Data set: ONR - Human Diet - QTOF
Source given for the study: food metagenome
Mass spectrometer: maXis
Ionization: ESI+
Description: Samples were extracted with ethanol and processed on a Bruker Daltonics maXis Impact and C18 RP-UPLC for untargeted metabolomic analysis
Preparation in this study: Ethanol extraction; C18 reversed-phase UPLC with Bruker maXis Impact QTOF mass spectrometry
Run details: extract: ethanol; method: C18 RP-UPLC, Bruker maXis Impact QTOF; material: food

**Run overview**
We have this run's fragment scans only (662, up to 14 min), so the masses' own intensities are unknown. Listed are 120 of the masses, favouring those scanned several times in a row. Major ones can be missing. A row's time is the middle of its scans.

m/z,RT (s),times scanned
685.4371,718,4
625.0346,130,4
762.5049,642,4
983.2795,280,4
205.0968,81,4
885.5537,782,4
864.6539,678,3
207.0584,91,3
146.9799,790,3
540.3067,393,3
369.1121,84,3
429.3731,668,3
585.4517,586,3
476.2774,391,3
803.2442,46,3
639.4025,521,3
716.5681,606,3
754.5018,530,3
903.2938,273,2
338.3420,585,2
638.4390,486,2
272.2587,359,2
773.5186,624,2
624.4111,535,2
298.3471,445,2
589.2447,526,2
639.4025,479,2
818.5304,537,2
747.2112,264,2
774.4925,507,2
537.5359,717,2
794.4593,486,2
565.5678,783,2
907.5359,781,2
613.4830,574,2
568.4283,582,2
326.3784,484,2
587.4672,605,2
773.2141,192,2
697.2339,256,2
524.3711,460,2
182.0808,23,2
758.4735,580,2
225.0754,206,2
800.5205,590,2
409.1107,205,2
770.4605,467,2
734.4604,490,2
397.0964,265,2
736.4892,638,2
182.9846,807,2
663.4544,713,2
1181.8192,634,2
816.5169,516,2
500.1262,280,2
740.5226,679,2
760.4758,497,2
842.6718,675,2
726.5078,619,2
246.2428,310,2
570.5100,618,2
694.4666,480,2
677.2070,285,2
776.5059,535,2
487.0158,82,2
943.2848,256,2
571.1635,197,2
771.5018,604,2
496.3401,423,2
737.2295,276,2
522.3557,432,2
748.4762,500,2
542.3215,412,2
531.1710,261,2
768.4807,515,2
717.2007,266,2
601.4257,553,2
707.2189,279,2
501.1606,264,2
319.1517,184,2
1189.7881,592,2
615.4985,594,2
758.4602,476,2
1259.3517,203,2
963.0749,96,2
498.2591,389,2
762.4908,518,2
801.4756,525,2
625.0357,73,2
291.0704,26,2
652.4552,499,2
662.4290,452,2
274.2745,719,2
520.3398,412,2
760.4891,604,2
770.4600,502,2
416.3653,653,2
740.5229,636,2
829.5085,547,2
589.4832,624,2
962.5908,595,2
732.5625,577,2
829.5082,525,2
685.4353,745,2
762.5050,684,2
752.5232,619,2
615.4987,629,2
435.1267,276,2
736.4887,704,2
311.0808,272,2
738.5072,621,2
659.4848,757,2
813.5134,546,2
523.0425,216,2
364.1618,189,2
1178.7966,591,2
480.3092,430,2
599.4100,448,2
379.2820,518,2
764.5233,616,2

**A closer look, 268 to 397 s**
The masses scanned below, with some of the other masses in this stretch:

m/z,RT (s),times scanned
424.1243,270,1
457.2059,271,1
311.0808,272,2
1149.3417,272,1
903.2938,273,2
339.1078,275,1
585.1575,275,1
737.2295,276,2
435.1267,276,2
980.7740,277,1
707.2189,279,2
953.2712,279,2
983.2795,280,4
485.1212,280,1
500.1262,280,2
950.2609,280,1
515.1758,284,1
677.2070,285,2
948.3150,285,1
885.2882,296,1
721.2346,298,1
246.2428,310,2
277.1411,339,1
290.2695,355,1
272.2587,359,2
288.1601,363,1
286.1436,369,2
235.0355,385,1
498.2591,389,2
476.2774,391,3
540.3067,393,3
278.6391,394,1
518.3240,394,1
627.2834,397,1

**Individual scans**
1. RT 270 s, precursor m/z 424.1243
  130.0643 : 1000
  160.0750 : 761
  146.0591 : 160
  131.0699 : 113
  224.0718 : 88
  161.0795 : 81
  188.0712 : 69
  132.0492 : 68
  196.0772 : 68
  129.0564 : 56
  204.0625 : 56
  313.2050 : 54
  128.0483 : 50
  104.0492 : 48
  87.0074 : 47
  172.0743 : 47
By mass alone: 130.0643 C9H8N+, 128.0483 C9H6N+. No confident formula. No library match.

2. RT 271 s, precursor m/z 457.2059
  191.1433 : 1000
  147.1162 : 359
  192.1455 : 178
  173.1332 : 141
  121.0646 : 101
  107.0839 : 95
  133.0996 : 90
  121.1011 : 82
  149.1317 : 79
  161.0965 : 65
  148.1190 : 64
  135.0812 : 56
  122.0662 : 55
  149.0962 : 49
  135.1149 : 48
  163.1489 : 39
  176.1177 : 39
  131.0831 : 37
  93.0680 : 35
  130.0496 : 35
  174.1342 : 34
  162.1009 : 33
By mass alone: 149.1317 C11H17+, 147.1162 C11H15+, 121.1011 C9H13+, 121.0646 C8H9O+. No confident formula. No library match.

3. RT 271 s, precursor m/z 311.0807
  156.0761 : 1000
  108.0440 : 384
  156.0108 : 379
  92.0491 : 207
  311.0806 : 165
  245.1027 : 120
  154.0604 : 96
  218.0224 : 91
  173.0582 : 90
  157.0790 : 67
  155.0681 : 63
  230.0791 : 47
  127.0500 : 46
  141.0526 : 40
The ion is C12H15N4O4S+. Likely class: Benzene and substituted derivatives.
Annotated peaks: 311.0806: precursor; 245.1027: C12H13N4O2+ loss of H2O2S; 218.0224: C6H8N3O4S+ loss of C6H7N; 156.0761: C6H10N3O2+; 156.0108: C6H6NO2S+; 154.0604: C6H8N3O2+; 127.0500: C5H7N2O2+; 108.0440: C6H6NO+; 92.0491: C6H6N+

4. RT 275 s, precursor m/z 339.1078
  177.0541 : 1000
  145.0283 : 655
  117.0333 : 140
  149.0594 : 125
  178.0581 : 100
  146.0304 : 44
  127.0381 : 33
The ion is C16H19O8+. Likely class: Cinnamic acids and derivatives.
Annotated peaks: 177.0541: C10H9O3+; 149.0594: C9H9O2+; 145.0283: C9H5O2+; 117.0333: C8H5O+

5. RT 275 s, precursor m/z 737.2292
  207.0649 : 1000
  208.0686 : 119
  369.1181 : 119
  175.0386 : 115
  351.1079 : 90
Ion C34H41O18+, likely [M+H-H2O]+ of C34H42O19; structure open. Likely class: Cinnamic acids and derivatives.
Annotated peaks: 369.1181: C17H21O9+; 351.1079: C17H19O8+; 207.0649: C11H11O4+; 175.0386: C10H7O3+
Candidates for C34H42O19 [M+H-H2O]+, with the chance of each: 1,2-Disinapoylgentiobiose, COc1cc(C=CC(=O)OC2OC(COC3OC(CO)C(O)C(O)C3O)C(O)C(O)C2OC(=O)C=Cc2cc(OC)c(O)c(OC)c2)cc(OC)c1O: 0.06; 3',6-Disinapoylsucrose, COc1cc(C=CC(=O)OCC2OC(OC3(CO)OC(CO)C(O)C3OC(=O)C=Cc3cc(OC)c(O)c(OC)c3)C(O)C(O)C2O)cc(OC)c1O: 0.06; COc1cc(C=CC(=O)OCC2OC(CO)(OC3OC(CO)C(O)C(OC(=O)C=Cc4cc(OC)c(O)c(OC)c4)C3O)C(O)C2O)cc(OC)c1O: 0.03; other: 0.85

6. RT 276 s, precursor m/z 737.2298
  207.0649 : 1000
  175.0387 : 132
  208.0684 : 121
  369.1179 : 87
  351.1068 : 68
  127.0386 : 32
Ion C34H41O18+, likely [M+H-H2O]+ of C34H42O19; structure open. Likely class: Cinnamic acids and derivatives.
Annotated peaks: 369.1179: C17H21O9+; 351.1068: C17H19O8+; 207.0649: C11H11O4+; 175.0387: C10H7O3+
Candidates for C34H42O19 [M+H-H2O]+, with the chance of each: 1,2-Disinapoylgentiobiose, COc1cc(C=CC(=O)OC2OC(COC3OC(CO)C(O)C(O)C3O)C(O)C(O)C2OC(=O)C=Cc2cc(OC)c(O)c(OC)c2)cc(OC)c1O: 0.06; 3',6-Disinapoylsucrose, COc1cc(C=CC(=O)OCC2OC(OC3(CO)OC(CO)C(O)C3OC(=O)C=Cc3cc(OC)c(O)c(OC)c3)C(O)C(O)C2O)cc(OC)c1O: 0.06; COc1cc(C=CC(=O)OCC2OC(CO)(OC3OC(CO)C(O)C(OC(=O)C=Cc4cc(OC)c(O)c(OC)c4)C3O)C(O)C2O)cc(OC)c1O: 0.03; other: 0.85

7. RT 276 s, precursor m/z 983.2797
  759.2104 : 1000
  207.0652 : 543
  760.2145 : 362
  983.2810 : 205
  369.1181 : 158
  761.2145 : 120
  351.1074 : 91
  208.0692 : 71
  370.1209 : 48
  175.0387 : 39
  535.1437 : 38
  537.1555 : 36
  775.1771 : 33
Ion C45H52NaO23+, likely [M+Na]+ of C45H52O23; structure open. Likely class: Cinnamic acids and derivatives.
Annotated peaks: 983.2810: precursor; 369.1181: C17H21O9+; 351.1074: C17H19O8+; 207.0652: C11H11O4+
Candidates for C45H52O23 [M+Na]+, with the chance of each: COc1cc(C=CC(=O)OC2OC(COC3OC(CO)C(O)C(O)C3OC(=O)C=Cc3cc(OC)c(O)c(OC)c3)C(O)C(O)C2OC(=O)C=Cc2cc(OC)c(O)c(OC)c2)cc(OC)c1O: 0.45; other: 0.55

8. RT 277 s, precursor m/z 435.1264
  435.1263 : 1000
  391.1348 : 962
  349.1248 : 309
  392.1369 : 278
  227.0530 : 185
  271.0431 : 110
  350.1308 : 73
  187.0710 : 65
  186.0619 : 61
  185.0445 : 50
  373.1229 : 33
Ion C19H24NaO10+, likely [M+Na]+ of C19H24O10; structure open.
Annotated peaks: 435.1263: precursor; 391.1348: C18H24NaO8+ loss of CO2; 349.1248: C16H22NaO7+ loss of C3H2O3; 271.0431: C11H11O8+; 227.0530: C10H11O6+; 185.0445: C8H9O5+
Candidates for C19H24O10 [M+Na]+, with the chance of each: C=CCc1ccc(OC2OC(COC(=O)CC(=O)O)C(O)C(O)C2O)c(OC)c1: 0.45; other: 0.55

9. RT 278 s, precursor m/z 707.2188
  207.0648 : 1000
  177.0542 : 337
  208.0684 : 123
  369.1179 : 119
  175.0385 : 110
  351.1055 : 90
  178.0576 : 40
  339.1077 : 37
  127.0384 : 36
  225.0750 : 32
The ion is C33H39O17+. Likely class: Cinnamic acids and derivatives.
Annotated peaks: 369.1179: C17H21O9+; 351.1055: C17H19O8+; 207.0648: C11H11O4+; 177.0542: C10H9O3+; 175.0385: C10H7O3+
Candidates for C33H40O18 [M+H-H2O]+, with the chance of each: 2-Feruloyl-1-sinapoylgentiobiose, COc1cc(C=CC(=O)OC2C(OC(=O)C=Cc3cc(OC)c(O)c(OC)c3)OC(COC3OC(CO)C(O)C(O)C3O)C(O)C2O)ccc1O: 0.06; Arillanin A, COc1cc(C=CC(=O)OC2C(O)C(CO)OC2(CO)OC2OC(COC(=O)C=Cc3cc(OC)c(O)c(OC)c3)C(O)C(O)C2O)ccc1O: 0.04; COc1cc(C=CC(=O)OC2C(O)C(CO)OC(OC3(CO)OC(COC(=O)C=Cc4cc(OC)c(O)c(OC)c4)C(O)C3O)C2O)ccc1O: 0.03; other: 0.87

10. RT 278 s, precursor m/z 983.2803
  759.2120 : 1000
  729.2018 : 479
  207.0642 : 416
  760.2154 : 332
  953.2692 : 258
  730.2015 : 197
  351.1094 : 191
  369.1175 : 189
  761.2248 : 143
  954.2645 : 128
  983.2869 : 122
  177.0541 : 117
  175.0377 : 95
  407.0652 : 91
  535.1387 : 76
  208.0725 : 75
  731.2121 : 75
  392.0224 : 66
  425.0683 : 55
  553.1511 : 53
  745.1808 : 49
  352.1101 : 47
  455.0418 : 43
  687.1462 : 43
Ion C45H52NaO23+, likely [M+Na]+ of C45H52O23; structure open. Likely class: Cinnamic acids and derivatives.
Annotated peaks: 983.2869: precursor; 953.2692: C44H50NaO22+ loss of CH2O; 730.2015: C33H39NaO17+•; 369.1175: C17H21O9+; 207.0642: C11H11O4+; 177.0541: C10H9O3+; 175.0377: C10H7O3+
Candidates for C45H52O23 [M+Na]+, with the chance of each: COc1cc(C=CC(=O)OC2OC(COC3OC(CO)C(O)C(O)C3OC(=O)C=Cc3cc(OC)c(O)c(OC)c3)C(O)C(O)C2OC(=O)C=Cc2cc(OC)c(O)c(OC)c2)cc(OC)c1O: 0.45; other: 0.55

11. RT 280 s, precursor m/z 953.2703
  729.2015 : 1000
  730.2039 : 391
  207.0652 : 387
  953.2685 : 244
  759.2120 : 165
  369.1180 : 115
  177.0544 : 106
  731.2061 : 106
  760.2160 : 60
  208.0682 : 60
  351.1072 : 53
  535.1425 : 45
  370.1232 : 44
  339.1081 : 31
Ion C44H50NaO22+, likely [M+Na]+ of C44H50O22; structure open. Likely class: Cinnamic acids and derivatives.
Annotated peaks: 953.2685: precursor; 759.2120: C36H39O18+; 369.1180: C17H21O9+; 351.1072: C17H19O8+; 207.0652: C11H11O4+; 177.0544: C10H9O3+
Candidates for C44H50O22 [M+Na]+, with the chance of each: 2-Feruloyl-1,2'-disinapoylgentiobiose, COc1cc(C=CC(=O)OC2C(OC(=O)C=Cc3cc(OC)c(O)c(OC)c3)OC(COC3OC(CO)C(O)C(O)C3OC(=O)C=Cc3cc(OC)c(O)c(OC)c3)C(O)C2O)ccc1O: 0.21; COc1cc(C=CC(=O)OC2C(OC(=O)C=Cc3cc(OC)c(O)c(OC)c3)OC(COC3OC(COC(=O)C=Cc4cc(OC)c(O)c(OC)c4)C(O)C(O)C3O)C(O)C2O)ccc1O (in silico): 0.05; COc1cc(C=CC(=O)OC2C(OCC3OC(OC(=O)C=Cc4cc(OC)c(O)c(OC)c4)C(OC(=O)C=Cc4cc(OC)c(O)c(OC)c4)C(O)C3O)OC(CO)C(O)C2O)ccc1O (in silico): 0.04; other: 0.70

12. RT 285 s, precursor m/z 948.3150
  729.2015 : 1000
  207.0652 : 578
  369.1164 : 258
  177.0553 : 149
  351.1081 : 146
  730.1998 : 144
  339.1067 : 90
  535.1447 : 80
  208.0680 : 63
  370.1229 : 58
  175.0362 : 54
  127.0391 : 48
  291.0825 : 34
Tentatively 2-Feruloyl-1,2'-disinapoylgentiobiose, COc1cc(C=CC(=O)OC2C(OC(=O)C=Cc3cc(OC)c(O)c(OC)c3)OC(COC3OC(CO)C(O)C(O)C3OC(=O)C=Cc3cc(OC)c(O)c(OC)c3)C(O)C2O)ccc1O or a related isomer (C44H50O22, [M+NH4]+). Likely class: Cinnamic acids and derivatives.
Annotated peaks: 730.1998: C27H40NO22+; 729.2015: C35H37O17+; 370.1229: C27H16NO+; 369.1164: C17H21O9+; 351.1081: C20H17NO5+•; 339.1067: C16H19O8+; 207.0652: C11H11O4+; 127.0391: C6H7O3+
Candidates for C44H50O22 [M+NH4]+, with the chance of each: 2-Feruloyl-1,2'-disinapoylgentiobiose, COc1cc(C=CC(=O)OC2C(OC(=O)C=Cc3cc(OC)c(O)c(OC)c3)OC(COC3OC(CO)C(O)C(O)C3OC(=O)C=Cc3cc(OC)c(O)c(OC)c3)C(O)C2O)ccc1O: 0.43; COc1cc(C=CC(=O)OC2OC(COC3OC(CO)C(O)C(O)C3OC(=O)C=Cc3cc(OC)c(O)c(OC)c3)C(O)C(O)C2OC(=O)C=Cc2cc(OC)c(O)c(OC)c2)ccc1O (in silico): 0.03; other: 0.54

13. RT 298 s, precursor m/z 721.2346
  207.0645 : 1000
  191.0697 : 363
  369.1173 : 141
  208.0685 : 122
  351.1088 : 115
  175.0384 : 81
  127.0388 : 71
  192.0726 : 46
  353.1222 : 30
The ion is C34H41O17+.
Annotated peaks: 369.1173: C17H21O9+; 207.0645: C11H11O4+; 191.0697: C11H11O3+; 175.0384: C10H7O3+; 127.0388: C6H7O3+

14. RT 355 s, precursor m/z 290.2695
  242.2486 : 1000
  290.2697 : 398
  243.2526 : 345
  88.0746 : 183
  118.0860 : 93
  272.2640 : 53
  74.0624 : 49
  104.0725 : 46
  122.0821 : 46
Ion formula probably C16H36NO3+.

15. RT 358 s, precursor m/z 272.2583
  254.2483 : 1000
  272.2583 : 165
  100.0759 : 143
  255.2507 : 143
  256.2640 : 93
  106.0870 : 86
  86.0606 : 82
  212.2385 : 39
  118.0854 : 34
The ion is C16H34NO2+. This scan alone may not settle the call.

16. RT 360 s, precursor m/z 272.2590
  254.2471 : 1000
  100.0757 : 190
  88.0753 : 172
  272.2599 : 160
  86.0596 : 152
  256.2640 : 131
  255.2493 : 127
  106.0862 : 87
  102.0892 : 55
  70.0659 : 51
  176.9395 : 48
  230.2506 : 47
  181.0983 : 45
Ion C16H34NO2+, likely [M+H]+ of C16H33NO2; structure open.
Annotated peaks: 272.2599: precursor; 254.2471: C16H32NO+ loss of H2O; 106.0862: C4H12NO2+; 100.0757: C5H10NO+; 88.0753: C4H10NO+; 86.0596: C4H8NO+
Candidates for C16H33NO2 [M+H]+, with the chance of each: CCCCCCCCCCCCN1CCOC(O)C1 (in silico): 0.11; other: 0.89

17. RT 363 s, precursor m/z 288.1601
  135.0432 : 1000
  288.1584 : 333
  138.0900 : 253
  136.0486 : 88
Likely Piperanine, O=C(C=CCCc1ccc2c(c1)OCO2)N1CCCCC1 (C17H21NO3, [M+H]+). Likely class: Benzodioxoles.
Annotated peaks: 288.1584: precursor; 138.0900: C8H12NO+ (piece *C=CC(=O)N1CCCCC1); 135.0432: C8H7O2+ methylenedioxybenzyl or methoxybenzoyl
Candidates for C17H21NO3 [M+H]+, with the chance of each: Piperanine, O=C(C=CCCc1ccc2c(c1)OCO2)N1CCCCC1: 0.84; other: 0.16

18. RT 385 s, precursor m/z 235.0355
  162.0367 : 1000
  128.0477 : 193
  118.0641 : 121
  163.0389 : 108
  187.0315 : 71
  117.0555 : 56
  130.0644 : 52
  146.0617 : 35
Ion C11H11N2S2+, likely [M+H]+ of C11H10N2S2; structure open.
Annotated peaks: 187.0315: C10H7N2S+ loss of CH4S; 162.0367: C9H8NS+ loss of C2H3NS; 130.0644: C9H8N+; 118.0641: C8H8N+
Candidates for C11H10N2S2 [M+H]+, with the chance of each: Cyclobrassinin, CSC1=NCc2c([nH]c3ccccc23)S1: 0.45; 2-methylsulfanyl-4,5-dihydro-[1,3]thiazino[5,6-b]indole, CSC1=NCc2[nH]c3ccccc3c2S1: 0.12; CSC1=NCc2c[nH]c3cccc(c23)S1: 0.04; other: 0.39

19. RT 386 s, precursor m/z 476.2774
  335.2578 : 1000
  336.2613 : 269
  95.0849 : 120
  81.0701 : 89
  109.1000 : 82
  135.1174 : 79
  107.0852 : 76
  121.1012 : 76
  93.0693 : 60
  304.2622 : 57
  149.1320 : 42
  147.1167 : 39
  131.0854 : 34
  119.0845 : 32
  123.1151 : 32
Lipid: LPE 18:3 (C23H42NO7P, [M+H]+). The chain is known only by its carbons and double bonds.
Annotated peaks: 335.2578: C21H35O3+; 304.2622: C20H34NO+; 149.1320: C11H17+; 121.1012: C9H13+; 109.1000: C8H13+; 107.0852: C8H11+; 95.0849: C7H11+; 93.0693: C7H9+; 81.0701: C6H9+

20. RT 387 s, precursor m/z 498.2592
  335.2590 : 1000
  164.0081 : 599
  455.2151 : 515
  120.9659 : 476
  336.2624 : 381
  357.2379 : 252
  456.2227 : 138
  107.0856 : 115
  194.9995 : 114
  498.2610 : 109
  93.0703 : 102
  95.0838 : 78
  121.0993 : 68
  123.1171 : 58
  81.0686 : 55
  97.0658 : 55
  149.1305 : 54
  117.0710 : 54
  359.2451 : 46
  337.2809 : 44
Comes out with scan 19, and the two masses fit one molecule, C23H42NO7P, as [M+H]+ there and [M+Na]+ here. So this ion is probably C23H42NNaO7P+.
Annotated peaks: 498.2610: precursor; 455.2151: C21H37NaO7P+ loss of C2H5N; 357.2379: C21H34NaO3+; 164.0081: C2H8NNaO4P+; 123.1171: C9H15+; 107.0856: C8H11+; 93.0703: C7H9+; 81.0686: C6H9+

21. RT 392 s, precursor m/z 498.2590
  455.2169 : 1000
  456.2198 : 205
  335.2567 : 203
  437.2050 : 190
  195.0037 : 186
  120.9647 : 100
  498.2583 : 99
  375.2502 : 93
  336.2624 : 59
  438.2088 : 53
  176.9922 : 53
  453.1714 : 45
Appears at about the same time as scan 19, and together they fit one molecule, C23H42NO7P, as [M+H]+ there and [M+Na]+ here. A weak lead: LPE 18:3, C23H42NO7P, [M+Na]+.
Annotated peaks: 498.2583: precursor; 455.2169: C21H37NaO7P+ loss of C2H5N; 437.2050: C21H35NaO6P+ loss of C2H7NO; 375.2502: C21H36NaO4+; 335.2567: C21H35O3+; 176.9922: C3H7NaO5P+

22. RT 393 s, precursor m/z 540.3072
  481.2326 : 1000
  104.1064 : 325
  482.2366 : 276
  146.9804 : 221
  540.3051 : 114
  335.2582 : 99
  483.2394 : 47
Ion C26H48NNaO7P+, likely [M+Na]+ of C26H48NO7P; structure open. Likely class: Glycerophospholipids.
Annotated peaks: 540.3051: precursor; 481.2326: C23H39NaO7P+ loss of C3H9N; 335.2582: C21H35O3+; 146.9804: C2H5NaO4P+; 104.1064: C5H14NO+

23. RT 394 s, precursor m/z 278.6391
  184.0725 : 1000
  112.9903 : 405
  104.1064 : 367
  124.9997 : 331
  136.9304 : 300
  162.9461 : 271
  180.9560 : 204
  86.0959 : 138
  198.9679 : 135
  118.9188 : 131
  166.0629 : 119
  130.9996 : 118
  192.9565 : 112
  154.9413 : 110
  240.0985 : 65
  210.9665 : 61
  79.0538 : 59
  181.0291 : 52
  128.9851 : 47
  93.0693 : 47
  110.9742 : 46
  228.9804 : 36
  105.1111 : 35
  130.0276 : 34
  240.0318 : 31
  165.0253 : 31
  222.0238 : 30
No confident formula. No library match.

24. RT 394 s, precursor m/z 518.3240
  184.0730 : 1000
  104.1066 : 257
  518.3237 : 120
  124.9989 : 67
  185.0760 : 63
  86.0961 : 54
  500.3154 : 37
Elutes with scan 22, and the two masses fit one molecule, C26H48NO7P, as [M+Na]+ there and [M+H]+ here. Fragments are those of a lysophosphatidylcholine. Mass fits LPC 18:3, C26H48NO7P, as [M+H]+.
Annotated peaks: 518.3237: precursor; 184.0730: C5H15NO4P+; 124.9989: C2H6O4P+; 104.1066: C5H14NO+; 86.0961: C5H12N+

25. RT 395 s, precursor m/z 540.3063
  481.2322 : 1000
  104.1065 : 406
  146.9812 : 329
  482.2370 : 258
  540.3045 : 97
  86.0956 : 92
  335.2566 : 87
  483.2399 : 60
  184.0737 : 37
Elutes with scan 24, and the two masses fit one molecule, C26H48NO7P, as [M+H]+ there and [M+Na]+ here. So this ion is probably C26H48NNaO7P+.
Annotated peaks: 540.3045: precursor; 481.2322: C23H39NaO7P+ loss of C3H9N; 335.2566: C21H35O3+; 146.9812: C2H5NaO4P+; 104.1065: C5H14NO+; 86.0956: C5H12N+

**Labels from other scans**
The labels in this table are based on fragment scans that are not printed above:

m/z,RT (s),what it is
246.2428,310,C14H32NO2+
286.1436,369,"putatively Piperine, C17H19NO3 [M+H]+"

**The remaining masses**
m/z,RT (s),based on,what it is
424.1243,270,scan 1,unknown
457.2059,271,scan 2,unknown
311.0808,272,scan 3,C12H15N4O4S+
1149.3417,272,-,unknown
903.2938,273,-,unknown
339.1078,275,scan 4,C16H19O8+
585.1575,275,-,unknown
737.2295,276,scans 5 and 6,probably C34H42O19 [M+H-H2O]+
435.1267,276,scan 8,probably C19H24O10 [M+Na]+
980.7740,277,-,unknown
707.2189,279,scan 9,C33H39O17+
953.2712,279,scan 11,probably C44H50O22 [M+Na]+
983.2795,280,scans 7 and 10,probably C45H52O23 [M+Na]+
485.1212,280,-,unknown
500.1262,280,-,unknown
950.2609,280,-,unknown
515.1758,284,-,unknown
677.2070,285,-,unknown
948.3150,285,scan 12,"tentatively 2-Feruloyl-1,2'-disinapoylgentiobiose or an isomer, C44H50O22 [M+NH4]+"
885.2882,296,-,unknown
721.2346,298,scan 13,C34H41O17+
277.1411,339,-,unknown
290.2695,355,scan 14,tentatively C16H36NO3+
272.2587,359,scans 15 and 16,probably C16H33NO2 [M+H]+
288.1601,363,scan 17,"likely Piperanine, C17H21NO3 [M+H]+"
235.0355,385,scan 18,probably C11H10N2S2 [M+H]+
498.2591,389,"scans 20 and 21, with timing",probably [M+Na]+ of the molecule that gives 476.2774 (LPE 18:3)
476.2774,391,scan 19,"LPE 18:3, C23H42NO7P [M+H]+"
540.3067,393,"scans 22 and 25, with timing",probably [M+Na]+ of the molecule that gives 518.3240 (LPC 18:3)
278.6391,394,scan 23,unknown
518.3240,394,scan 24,"LPC 18:3, C26H48NO7P [M+H]+"
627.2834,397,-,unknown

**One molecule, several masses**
- At 391 s, 2 masses probably come from one molecule, LPE 18:3 (C23H42NO7P): 476.2774 [M+H]+ and 498.2591 [M+Na]+.
- At 394 s, 2 masses probably come from one molecule, LPC 18:3 (C26H48NO7P): 518.3240 [M+H]+ and 540.3067 [M+Na]+.